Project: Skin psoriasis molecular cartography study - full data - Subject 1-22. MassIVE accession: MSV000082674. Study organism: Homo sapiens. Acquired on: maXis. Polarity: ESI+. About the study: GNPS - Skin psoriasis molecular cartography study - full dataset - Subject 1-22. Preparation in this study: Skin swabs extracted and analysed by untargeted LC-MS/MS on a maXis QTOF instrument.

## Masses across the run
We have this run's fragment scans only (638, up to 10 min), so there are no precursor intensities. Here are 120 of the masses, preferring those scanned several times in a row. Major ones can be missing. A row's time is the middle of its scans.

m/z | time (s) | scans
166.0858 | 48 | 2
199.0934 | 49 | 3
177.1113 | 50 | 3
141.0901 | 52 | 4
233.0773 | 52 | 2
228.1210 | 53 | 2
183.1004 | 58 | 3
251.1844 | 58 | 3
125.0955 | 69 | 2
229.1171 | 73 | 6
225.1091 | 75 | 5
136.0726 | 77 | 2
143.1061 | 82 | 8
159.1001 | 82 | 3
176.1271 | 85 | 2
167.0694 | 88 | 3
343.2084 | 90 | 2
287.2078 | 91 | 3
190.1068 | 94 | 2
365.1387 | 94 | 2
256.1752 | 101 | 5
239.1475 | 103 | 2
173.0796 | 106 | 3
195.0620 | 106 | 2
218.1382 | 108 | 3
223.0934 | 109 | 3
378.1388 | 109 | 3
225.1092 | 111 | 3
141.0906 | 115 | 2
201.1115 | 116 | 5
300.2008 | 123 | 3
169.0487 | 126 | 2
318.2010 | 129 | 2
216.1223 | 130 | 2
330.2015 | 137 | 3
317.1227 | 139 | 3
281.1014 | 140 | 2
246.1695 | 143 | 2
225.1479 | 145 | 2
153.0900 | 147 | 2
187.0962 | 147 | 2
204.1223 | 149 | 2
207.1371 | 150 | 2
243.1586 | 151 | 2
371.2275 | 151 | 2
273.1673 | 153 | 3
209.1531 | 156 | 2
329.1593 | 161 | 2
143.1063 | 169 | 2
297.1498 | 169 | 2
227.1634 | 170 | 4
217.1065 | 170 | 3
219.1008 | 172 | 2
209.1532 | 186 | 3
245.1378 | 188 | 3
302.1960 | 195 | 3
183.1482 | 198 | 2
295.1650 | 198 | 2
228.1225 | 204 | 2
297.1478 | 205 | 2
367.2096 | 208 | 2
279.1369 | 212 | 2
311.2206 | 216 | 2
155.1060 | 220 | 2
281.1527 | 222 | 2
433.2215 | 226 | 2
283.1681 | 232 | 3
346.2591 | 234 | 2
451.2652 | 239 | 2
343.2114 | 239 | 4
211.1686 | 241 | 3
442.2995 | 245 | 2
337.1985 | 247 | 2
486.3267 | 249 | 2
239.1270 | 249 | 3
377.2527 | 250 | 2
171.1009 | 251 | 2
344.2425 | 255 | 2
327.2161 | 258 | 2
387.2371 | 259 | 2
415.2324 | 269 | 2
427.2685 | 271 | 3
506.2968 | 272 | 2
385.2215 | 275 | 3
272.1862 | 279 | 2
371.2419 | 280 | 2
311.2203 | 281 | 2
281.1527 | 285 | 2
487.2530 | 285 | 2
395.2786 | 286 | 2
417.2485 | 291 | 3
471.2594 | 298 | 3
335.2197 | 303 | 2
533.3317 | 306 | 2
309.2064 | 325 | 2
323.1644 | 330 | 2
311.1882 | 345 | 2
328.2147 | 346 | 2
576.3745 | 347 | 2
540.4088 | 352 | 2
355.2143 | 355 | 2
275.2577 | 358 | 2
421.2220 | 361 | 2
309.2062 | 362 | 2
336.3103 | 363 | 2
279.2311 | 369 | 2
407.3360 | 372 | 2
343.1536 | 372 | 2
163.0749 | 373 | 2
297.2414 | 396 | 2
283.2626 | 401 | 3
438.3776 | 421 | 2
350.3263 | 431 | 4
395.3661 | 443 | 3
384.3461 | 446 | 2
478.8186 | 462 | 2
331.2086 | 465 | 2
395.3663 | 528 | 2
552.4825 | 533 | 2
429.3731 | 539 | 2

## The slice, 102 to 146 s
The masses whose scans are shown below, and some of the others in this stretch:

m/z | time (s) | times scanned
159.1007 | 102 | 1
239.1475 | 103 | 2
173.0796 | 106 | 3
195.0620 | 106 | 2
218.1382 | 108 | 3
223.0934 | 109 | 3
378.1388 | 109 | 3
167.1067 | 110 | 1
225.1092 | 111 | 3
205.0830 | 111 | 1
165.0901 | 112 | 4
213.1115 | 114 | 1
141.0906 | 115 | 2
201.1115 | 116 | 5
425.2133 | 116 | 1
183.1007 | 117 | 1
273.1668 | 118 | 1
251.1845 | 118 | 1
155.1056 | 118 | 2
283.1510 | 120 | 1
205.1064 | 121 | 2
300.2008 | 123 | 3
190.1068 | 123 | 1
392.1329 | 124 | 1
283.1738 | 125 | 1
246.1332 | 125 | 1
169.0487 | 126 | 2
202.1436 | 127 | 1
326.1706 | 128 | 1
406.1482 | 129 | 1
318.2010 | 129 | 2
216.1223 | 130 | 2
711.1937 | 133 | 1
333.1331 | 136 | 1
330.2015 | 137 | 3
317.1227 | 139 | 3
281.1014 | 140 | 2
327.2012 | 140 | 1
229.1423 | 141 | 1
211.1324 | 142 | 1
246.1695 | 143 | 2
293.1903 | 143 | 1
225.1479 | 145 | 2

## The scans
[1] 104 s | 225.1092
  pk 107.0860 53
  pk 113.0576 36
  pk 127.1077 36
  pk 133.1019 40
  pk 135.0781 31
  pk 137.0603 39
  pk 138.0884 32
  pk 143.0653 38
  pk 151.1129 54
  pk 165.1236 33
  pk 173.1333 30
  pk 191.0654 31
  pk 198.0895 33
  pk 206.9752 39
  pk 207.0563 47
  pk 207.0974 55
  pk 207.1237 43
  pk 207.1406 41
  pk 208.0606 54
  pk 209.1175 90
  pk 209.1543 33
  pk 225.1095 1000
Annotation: Tentative composition C10H18NaO4+. This scan alone may not settle the call.

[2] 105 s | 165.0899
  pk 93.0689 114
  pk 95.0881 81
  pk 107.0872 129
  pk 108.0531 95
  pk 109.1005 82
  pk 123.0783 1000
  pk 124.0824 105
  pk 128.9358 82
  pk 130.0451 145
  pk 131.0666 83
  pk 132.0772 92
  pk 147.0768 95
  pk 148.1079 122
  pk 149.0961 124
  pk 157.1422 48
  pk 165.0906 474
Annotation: Ion formula C10H13O2+; adduct and structure open. This scan alone may not settle the call. Some main peaks are unassigned, so the spectrum may be mixed.

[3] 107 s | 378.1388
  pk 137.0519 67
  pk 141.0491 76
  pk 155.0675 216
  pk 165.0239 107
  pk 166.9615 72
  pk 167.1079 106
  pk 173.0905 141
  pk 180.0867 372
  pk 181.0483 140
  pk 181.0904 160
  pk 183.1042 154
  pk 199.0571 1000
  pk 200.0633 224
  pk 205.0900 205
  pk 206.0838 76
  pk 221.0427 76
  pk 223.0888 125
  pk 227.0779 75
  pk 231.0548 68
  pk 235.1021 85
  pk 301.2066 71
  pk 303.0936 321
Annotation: Tentative composition C15H24NO10+. This scan alone may not settle the call.

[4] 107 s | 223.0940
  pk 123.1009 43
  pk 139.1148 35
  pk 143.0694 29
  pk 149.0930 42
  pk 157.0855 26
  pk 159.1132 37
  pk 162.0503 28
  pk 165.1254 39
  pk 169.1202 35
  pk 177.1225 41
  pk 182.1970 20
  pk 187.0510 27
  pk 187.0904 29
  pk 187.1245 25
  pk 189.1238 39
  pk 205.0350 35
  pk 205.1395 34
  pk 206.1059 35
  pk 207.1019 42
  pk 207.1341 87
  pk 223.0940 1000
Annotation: Tentative composition C10H16NaO4+. This scan alone may not settle the call.

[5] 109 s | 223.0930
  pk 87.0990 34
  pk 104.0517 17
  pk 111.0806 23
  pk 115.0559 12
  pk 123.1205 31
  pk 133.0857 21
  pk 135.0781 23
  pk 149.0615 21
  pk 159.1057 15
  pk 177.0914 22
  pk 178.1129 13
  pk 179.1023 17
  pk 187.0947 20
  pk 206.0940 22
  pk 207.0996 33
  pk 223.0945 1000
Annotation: Tentative composition C10H16NaO4+. This scan alone may not settle the call.

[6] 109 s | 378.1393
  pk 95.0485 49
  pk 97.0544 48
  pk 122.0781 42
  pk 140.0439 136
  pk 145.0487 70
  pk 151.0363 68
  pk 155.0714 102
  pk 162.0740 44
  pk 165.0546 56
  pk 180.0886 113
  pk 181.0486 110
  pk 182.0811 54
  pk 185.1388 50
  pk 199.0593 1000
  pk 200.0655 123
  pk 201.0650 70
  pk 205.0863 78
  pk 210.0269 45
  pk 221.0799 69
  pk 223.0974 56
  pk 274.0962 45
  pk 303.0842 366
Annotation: C15H24NO10+; most likely C15H20O10 as [M+NH4]+. No structure assigned.
Peak assignments: 95.0485 C6H7O+; 145.0487 C6H9O4+; 155.0714 C11H9N+•; 165.0546 C9H9O3+; 181.0486 C9H9O4+; 182.0811 C9H12NO3+; 199.0593 C9H11O5+; 205.0863 C12H13O3+; 221.0799 C12H13O4+

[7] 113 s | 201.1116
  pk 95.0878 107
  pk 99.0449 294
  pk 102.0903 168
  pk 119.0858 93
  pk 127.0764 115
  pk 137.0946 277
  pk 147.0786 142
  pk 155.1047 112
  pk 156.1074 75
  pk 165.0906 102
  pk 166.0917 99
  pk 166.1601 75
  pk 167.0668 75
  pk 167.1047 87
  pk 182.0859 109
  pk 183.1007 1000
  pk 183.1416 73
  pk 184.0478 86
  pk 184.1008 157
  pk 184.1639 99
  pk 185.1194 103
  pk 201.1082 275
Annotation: C10H17O4+; most likely C10H16O4 as [M+H]+. No structure assigned.
Peak assignments: 119.0858 C9H11+; 137.0946 C9H13O+ (loss of CH2O2 + H2O); 147.0786 C10H11O+ (loss of 3 H2O); 155.1047 C9H15O2+ (loss of CH2O2); 165.0906 C10H13O2+ (loss of 2 H2O); 183.1007 C10H15O3+ (loss of H2O)

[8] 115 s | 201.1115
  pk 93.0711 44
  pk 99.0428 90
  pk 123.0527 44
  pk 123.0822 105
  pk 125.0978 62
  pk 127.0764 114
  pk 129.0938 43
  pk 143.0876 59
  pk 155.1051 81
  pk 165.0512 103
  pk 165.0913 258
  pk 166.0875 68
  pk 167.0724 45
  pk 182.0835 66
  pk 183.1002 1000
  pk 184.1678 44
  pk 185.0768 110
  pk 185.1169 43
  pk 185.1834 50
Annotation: C10H17O4+; most likely C10H16O4 as [M+H]+. No structure assigned.
Peak assignments: 99.0428 C5H7O2+; 155.1051 C9H15O2+ (loss of CH2O2); 165.0913 C10H13O2+ (loss of 2 H2O); 183.1002 C10H15O3+ (loss of H2O)

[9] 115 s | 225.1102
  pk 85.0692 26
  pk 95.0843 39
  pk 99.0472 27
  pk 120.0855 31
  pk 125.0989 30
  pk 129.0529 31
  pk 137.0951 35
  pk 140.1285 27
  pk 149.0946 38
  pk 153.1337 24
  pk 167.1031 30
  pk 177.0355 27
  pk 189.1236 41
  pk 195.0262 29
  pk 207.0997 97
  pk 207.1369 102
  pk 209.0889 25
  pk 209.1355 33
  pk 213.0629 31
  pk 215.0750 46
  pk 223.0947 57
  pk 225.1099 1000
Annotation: Tentative composition C10H18NaO4+. This scan alone may not settle the call.

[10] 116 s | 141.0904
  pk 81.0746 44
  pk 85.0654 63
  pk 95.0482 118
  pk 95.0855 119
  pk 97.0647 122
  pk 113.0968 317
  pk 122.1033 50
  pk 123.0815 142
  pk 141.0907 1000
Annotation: Ion formula C8H13O2+; adduct and structure open. This scan alone may not settle the call.

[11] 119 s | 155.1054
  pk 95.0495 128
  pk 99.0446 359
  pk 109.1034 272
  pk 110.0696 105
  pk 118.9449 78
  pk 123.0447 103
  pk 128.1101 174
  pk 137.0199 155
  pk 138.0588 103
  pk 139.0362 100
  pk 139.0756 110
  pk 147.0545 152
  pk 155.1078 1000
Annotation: Low-mass fragments fit 99.0446 C5H7O2+, 95.0495 C6H7O+. No formula scored well. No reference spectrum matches.

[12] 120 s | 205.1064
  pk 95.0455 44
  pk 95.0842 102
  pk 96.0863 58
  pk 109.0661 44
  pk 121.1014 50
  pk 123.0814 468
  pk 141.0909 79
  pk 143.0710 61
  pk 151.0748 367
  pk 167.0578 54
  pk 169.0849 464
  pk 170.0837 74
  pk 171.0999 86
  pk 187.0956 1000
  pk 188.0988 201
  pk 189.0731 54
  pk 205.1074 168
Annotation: C9H17O5+; most likely C9H16O5 as [M+H]+. No structure assigned. This scan alone may not settle the call.
Peak assignments: 95.0842 C7H11+; 141.0909 C8H13O2+ (loss of CH2O2 + H2O); 151.0748 C9H11O2+ (loss of 3 H2O); 169.0849 C9H13O3+ (loss of 2 H2O); 187.0956 C9H15O4+ (loss of H2O); 205.1074 C9H17O5+ (precursor)

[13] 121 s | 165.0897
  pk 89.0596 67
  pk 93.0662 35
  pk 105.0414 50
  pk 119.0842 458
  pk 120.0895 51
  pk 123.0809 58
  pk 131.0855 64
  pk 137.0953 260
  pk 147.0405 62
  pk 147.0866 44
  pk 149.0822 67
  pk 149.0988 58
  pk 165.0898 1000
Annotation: Elutes with scan 7, and the two masses fit one molecule, C10H16O4, as [M+H]+ there and [M+H-2H2O]+ here. So this ion is probably C10H13O2+.
Possible structures for C10H12O2 [M+H]+ (probability): CC1=C2CCC(C)C=C2OC1=O (21%); 2-ethenyl-4-oxatricyclo[4.2.1.03,7]nonan-5-one, C=CC1C2CC3C(=O)OC1C3C2 (4%); 3a-methyl-3,5,6,7-tetrahydroindene-2,4-dione, CC12CC(=O)C=C1CCCC2=O (3%); something else (72%)
Peak assignments: 119.0842 C9H11+ (loss of CH2O2); 123.0809 C8H11O+ (loss of C2H2O); 137.0953 C9H13O+ (loss of CO); 165.0898 C10H13O2+ (precursor)

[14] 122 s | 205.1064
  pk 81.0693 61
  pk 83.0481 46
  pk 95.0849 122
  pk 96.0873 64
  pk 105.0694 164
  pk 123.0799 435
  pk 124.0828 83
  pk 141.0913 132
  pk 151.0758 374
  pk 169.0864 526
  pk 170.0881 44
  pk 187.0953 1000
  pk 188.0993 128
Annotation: C9H17O5+; most likely C9H16O5 as [M+H]+. No structure assigned.
Peak assignments: 81.0693 C6H9+; 83.0481 C5H7O+; 95.0849 C7H11+; 105.0694 C8H9+; 123.0799 C8H11O+; 141.0913 C8H13O2+ (loss of CH2O2 + H2O); 151.0758 C9H11O2+ (loss of 3 H2O); 187.0953 C9H15O4+ (loss of H2O)

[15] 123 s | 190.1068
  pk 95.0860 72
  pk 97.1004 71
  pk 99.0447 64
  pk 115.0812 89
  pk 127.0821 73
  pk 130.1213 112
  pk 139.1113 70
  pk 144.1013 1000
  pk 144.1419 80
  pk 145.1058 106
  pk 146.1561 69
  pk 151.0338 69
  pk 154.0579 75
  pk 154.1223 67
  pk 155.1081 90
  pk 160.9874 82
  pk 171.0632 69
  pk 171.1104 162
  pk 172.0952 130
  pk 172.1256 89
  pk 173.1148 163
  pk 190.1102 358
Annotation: Ion formula C8H16NO4+; adduct and structure open.
Peak assignments: 95.0860 C7H11+ (loss of CH5NO4); 97.1004 C7H13+ (loss of CH3NO4); 99.0447 C5H7O2+ (loss of C3H9NO2); 144.1013 C7H14NO2+ (loss of CH2O2); 172.0952 C8H14NO3+ (loss of H2O)

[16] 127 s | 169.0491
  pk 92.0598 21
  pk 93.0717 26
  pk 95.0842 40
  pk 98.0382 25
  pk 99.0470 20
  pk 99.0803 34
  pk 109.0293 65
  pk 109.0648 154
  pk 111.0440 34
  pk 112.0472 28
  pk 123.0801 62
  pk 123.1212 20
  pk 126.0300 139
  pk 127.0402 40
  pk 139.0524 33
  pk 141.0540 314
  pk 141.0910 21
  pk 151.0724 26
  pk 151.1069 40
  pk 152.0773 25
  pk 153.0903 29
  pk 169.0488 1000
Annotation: C8H9O4+; most likely C8H8O4 as [M+H]+. No structure assigned.
Peak assignments: 111.0440 C6H7O2+ (loss of C2H2O2); 126.0300 C6H6O3+•; 141.0540 C7H9O3+ (loss of CO); 169.0488 C8H9O4+ (precursor)

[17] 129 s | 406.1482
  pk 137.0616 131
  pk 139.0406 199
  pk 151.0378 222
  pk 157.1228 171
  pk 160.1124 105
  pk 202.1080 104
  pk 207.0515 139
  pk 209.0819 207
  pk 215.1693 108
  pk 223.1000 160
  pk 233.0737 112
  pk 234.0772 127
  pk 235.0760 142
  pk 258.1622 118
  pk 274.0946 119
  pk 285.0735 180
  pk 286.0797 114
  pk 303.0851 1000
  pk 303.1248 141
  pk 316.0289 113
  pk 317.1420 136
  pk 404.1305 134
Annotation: Low-mass fragments fit 160.1124 C11H14N+. No formula scored well. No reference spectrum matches.

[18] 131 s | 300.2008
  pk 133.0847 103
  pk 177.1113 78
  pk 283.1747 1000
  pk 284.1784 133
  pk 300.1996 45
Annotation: Best structure, with high confidence: Hexaethylene glycol, OCCOCCOCCOCCOCCOCCO (C12H26O7, [M+NH4]+). Likely class: Organooxygen compounds.
Possible structures for C12H26O7 [M+NH4]+ (probability): Hexaethylene glycol, OCCOCCOCCOCCOCCOCCO (96%); something else (4%)
Peak assignments: 133.0847 C6H13O3+ from *CCOCCOCCO; 283.1747 C12H27O7+ (loss of NH3); 300.1996 C12H30NO7+ (precursor)

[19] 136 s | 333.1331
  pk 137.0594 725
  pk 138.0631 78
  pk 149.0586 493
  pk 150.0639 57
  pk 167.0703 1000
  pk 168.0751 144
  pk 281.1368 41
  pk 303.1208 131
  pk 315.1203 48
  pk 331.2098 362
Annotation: Ion formula C18H21O6+; adduct and structure open.
Peak assignments: 137.0594 C8H9O2+; 149.0586 C9H9O2+; 167.0703 C9H11O3+; 303.1208 C17H19O5+ (loss of CH2O); 315.1203 C18H19O5+ (loss of H2O)

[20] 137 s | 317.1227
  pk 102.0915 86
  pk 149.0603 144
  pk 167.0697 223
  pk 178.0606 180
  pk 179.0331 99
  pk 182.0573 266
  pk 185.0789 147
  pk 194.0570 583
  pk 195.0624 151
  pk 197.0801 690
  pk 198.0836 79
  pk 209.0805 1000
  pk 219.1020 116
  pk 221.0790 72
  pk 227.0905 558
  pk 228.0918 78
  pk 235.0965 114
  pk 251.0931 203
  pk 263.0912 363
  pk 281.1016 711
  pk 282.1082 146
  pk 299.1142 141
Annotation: C14H21O8+; most likely C14H20O8 as [M+H]+. No structure assigned.
Peak assignments: 167.0697 C9H11O3+; 178.0606 C10H10O3+•; 182.0573 C9H10O4+•; 185.0789 C9H13O4+; 194.0570 C10H10O4+•; 197.0801 C10H13O4+; 209.0805 C11H13O4+; 219.1020 C13H15O3+; 221.0790 C12H13O4+; 227.0905 C11H15O5+ (loss of C3H6O3); 235.0965 C13H15O4+; 263.0912 C14H15O5+ (loss of 3 H2O); 281.1016 C14H17O6+ (loss of 2 H2O); 282.1082 C14H18O6+•

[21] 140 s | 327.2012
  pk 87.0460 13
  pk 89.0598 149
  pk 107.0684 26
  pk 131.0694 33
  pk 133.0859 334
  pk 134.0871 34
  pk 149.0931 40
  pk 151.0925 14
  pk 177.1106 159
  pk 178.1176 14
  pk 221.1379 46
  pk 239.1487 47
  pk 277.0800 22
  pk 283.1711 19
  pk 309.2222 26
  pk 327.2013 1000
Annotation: Best structure, with high confidence: heptaethylene glycol, OCCOCCOCCOCCOCCOCCOCCO (C14H30O8, [M+H]+).
Possible structures for C14H30O8 [M+H]+ (probability): heptaethylene glycol, OCCOCCOCCOCCOCCOCCOCCO (92%); something else (8%)
Peak assignments: 89.0598 C4H9O2+ from *CCOCCO; 131.0694 C6H11O3+; 133.0859 C6H13O3+ from *CCOCCOCCO; 177.1106 C8H17O4+ from *CCOCCOCCOCCO; 221.1379 C10H21O5+ from *CCOCCOCCOCCOCCO; 239.1487 C10H23O6+ from *OCCOCCOCCOCCOCCO; 327.2013 C14H31O8+ (precursor)

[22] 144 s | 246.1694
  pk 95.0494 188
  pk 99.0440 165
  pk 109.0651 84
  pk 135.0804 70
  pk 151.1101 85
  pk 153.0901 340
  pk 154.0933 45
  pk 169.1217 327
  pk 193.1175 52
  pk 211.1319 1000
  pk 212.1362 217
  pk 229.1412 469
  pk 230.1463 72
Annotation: Ion formula C12H24NO4+; adduct and structure open.
Peak assignments: 95.0494 C6H7O+; 99.0440 C5H7O2+; 109.0651 C7H9O+; 135.0804 C9H11O+; 151.1101 C10H15O+; 153.0901 C9H13O2+; 169.1217 C10H17O2+ (loss of C2H7NO2); 211.1319 C12H19O3+ (loss of H2O + NH3); 229.1412 C12H21O4+ (loss of NH3)

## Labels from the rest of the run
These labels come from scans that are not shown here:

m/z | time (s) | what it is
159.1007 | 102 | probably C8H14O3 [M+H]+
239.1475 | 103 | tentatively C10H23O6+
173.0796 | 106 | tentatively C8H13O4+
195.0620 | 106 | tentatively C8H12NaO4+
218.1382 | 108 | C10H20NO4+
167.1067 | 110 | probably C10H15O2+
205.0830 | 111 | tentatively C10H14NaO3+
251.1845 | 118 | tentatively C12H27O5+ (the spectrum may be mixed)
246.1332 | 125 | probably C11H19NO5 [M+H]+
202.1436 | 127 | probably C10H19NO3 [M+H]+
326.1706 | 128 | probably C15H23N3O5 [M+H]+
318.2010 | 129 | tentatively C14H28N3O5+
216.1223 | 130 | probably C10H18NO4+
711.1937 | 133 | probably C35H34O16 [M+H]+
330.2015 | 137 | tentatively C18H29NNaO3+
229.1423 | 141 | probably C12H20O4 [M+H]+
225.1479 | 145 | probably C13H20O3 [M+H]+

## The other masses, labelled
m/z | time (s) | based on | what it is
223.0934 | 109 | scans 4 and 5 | tentatively C10H16NaO4+
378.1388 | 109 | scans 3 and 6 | probably C15H20O10 [M+NH4]+
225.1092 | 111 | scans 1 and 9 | tentatively C10H18NaO4+
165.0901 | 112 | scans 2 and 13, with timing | probably [M+H-2H2O]+ of the molecule that gives 201.1115 (C10H16O4)
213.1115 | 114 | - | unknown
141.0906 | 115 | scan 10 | probably C8H13O2+
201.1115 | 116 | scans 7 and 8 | probably C10H16O4 [M+H]+
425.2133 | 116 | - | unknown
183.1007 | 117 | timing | probably [M+H-H2O]+ of the molecule that gives 201.1115 (C10H16O4)
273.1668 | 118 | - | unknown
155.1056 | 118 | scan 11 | unknown
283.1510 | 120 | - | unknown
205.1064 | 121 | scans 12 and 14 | probably C9H16O5 [M+H]+
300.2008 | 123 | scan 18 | Hexaethylene glycol, C12H26O7 [M+NH4]+, usually a lab contaminant
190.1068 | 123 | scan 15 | C8H16NO4+
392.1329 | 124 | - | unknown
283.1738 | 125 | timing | probably [M+H]+ of the molecule that gives 300.2008 (Hexaethylene glycol), usually a lab contaminant
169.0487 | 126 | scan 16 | probably C8H8O4 [M+H]+
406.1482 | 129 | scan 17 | unknown
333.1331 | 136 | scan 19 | C18H21O6+
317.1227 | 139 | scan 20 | probably C14H20O8 [M+H]+
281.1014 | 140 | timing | probably [M+H-2H2O]+ of the molecule that gives 317.1227 (C14H20O8)
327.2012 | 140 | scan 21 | heptaethylene glycol, C14H30O8 [M+H]+, usually a lab contaminant
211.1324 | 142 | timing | probably [M+H-H2O]+ of the molecule that gives 229.1423 (C12H20O4)
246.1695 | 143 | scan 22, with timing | probably [M+NH4]+ of the molecule that gives 229.1423 (C12H20O4)
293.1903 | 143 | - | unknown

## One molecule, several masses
- At 116 s, 3 masses probably come from one molecule, C10H16O4: 201.1115 [M+H]+, 183.1007 [M+H-H2O]+ and 165.0901 [M+H-2H2O]+.
- At 123 s, 2 masses probably come from one molecule, Hexaethylene glycol (C12H26O7), usually a lab contaminant: 300.2008 [M+NH4]+ and 283.1738 [M+H]+.
- At 139 s, 2 masses probably come from one molecule, C14H20O8: 317.1227 [M+H]+ and 281.1014 [M+H-2H2O]+.
- At 141 s, 3 masses probably come from one molecule, C12H20O4: 229.1423 [M+H]+, 246.1695 [M+NH4]+ and 211.1324 [M+H-H2O]+.